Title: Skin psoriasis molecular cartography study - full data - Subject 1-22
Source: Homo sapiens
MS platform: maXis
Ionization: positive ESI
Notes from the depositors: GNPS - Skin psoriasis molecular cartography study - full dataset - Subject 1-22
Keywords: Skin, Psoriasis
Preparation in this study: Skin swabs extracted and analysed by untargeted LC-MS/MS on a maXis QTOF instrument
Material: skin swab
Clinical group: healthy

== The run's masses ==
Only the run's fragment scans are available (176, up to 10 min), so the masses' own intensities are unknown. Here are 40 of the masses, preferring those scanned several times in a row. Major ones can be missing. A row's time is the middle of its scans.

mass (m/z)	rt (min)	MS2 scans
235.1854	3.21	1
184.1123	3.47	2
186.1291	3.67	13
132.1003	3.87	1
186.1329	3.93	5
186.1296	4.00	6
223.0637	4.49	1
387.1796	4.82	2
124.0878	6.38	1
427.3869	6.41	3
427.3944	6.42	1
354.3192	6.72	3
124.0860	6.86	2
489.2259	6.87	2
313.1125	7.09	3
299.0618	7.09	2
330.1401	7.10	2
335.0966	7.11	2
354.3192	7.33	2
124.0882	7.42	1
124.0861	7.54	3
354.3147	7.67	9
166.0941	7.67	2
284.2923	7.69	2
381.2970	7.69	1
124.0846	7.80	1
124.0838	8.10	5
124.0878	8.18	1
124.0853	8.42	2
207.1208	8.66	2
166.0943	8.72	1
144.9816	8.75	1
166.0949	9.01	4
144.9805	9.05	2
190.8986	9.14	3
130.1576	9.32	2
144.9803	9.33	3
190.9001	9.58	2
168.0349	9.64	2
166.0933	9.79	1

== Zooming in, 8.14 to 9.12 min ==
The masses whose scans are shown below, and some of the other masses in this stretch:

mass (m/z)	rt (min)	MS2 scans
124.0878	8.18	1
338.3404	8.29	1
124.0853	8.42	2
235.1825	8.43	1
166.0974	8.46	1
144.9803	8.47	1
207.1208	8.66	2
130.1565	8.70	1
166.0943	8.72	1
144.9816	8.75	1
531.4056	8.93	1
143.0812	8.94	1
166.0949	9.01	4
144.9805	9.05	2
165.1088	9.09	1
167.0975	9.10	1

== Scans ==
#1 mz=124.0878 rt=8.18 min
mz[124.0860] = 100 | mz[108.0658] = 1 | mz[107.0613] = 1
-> Ion formula probably C6H10N3+. This scan alone may not settle the call.

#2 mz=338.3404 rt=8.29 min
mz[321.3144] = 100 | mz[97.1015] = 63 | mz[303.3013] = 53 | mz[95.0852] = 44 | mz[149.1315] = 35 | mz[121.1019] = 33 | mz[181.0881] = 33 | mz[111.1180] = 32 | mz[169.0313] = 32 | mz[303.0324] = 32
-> Mass differences fit NH3 to 321.3144. By mass alone: 121.1019 C9H13+, 97.1015 C7H13+, 95.0852 C7H11+.

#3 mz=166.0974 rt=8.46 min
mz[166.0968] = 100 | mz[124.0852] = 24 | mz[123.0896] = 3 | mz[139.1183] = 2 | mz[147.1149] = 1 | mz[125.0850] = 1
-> Ion formula probably C8H12N3O+. This scan alone may not settle the call.

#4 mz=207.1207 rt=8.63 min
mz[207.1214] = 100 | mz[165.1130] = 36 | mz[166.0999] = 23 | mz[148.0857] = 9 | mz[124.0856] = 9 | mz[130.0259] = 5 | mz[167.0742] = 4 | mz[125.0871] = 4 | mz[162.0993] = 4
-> Ion formula probably C8H16N4NaO+. This ion alone may not settle the call. Estimated probability 0.69.
Peak assignments: 162.0993 = C7H13N3Na+ loss of CH3NO; 165.1130 = C8H13N4+; 207.1214 = precursor

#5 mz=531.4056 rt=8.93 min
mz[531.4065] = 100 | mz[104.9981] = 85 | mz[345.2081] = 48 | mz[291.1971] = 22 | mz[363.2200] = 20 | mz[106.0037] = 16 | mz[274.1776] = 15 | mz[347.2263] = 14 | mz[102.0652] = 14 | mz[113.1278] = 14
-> Likely CCCCCCCCCCCCOC(=O)CCSCCC(=O)OCCCCCCC(O)CCCCC or a close isomer (C30H58O5S, [M+H]+). Estimated probability 0.75.
Peak assignments: 345.2081 = C18H33O4S+; 347.2263 = C18H35O4S+; 363.2200 = C18H35O5S+; 531.4065 = precursor

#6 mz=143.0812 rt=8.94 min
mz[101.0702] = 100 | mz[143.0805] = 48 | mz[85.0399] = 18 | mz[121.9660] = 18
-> C6H11N2O2+; most likely C6H10N2O2 as [M+H]+. No structure assigned. Estimated probability 0.87.
Peak assignments: 85.0399 = C3H5N2O+ loss of C3H6O; 101.0702 = C4H9N2O+ loss of C2H2O; 143.0805 = precursor

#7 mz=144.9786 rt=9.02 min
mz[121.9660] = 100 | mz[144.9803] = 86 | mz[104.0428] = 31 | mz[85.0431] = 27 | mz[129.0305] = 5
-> Reads as inorganic or metal-containing ion. This scan alone may not settle the call. Estimated probability 0.58.

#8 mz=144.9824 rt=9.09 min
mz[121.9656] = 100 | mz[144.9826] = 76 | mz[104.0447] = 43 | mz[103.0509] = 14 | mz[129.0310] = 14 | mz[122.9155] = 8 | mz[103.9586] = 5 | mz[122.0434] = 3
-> Reads as inorganic or metal-containing ion. Estimated probability 0.80.

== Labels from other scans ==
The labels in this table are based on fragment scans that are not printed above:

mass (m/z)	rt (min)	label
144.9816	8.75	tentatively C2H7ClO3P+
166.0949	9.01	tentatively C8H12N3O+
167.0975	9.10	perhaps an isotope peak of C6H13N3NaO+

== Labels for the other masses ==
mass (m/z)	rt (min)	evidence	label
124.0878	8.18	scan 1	tentatively C6H10N3+
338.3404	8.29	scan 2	unknown
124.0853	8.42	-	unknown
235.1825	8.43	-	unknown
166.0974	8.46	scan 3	tentatively C8H12N3O+
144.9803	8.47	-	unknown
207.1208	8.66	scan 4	tentatively C8H16N4NaO+
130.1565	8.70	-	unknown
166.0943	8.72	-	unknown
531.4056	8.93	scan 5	likely CCCCCCCCCCCCOC(=O)CCSCCC(=O)OCCCCCCC(O)CCCCC or an isomer, C30H58O5S [M+H]+, usually a lab contaminant
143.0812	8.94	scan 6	probably C6H10N2O2 [M+H]+
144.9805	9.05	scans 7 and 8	probably an inorganic or metal-containing ion
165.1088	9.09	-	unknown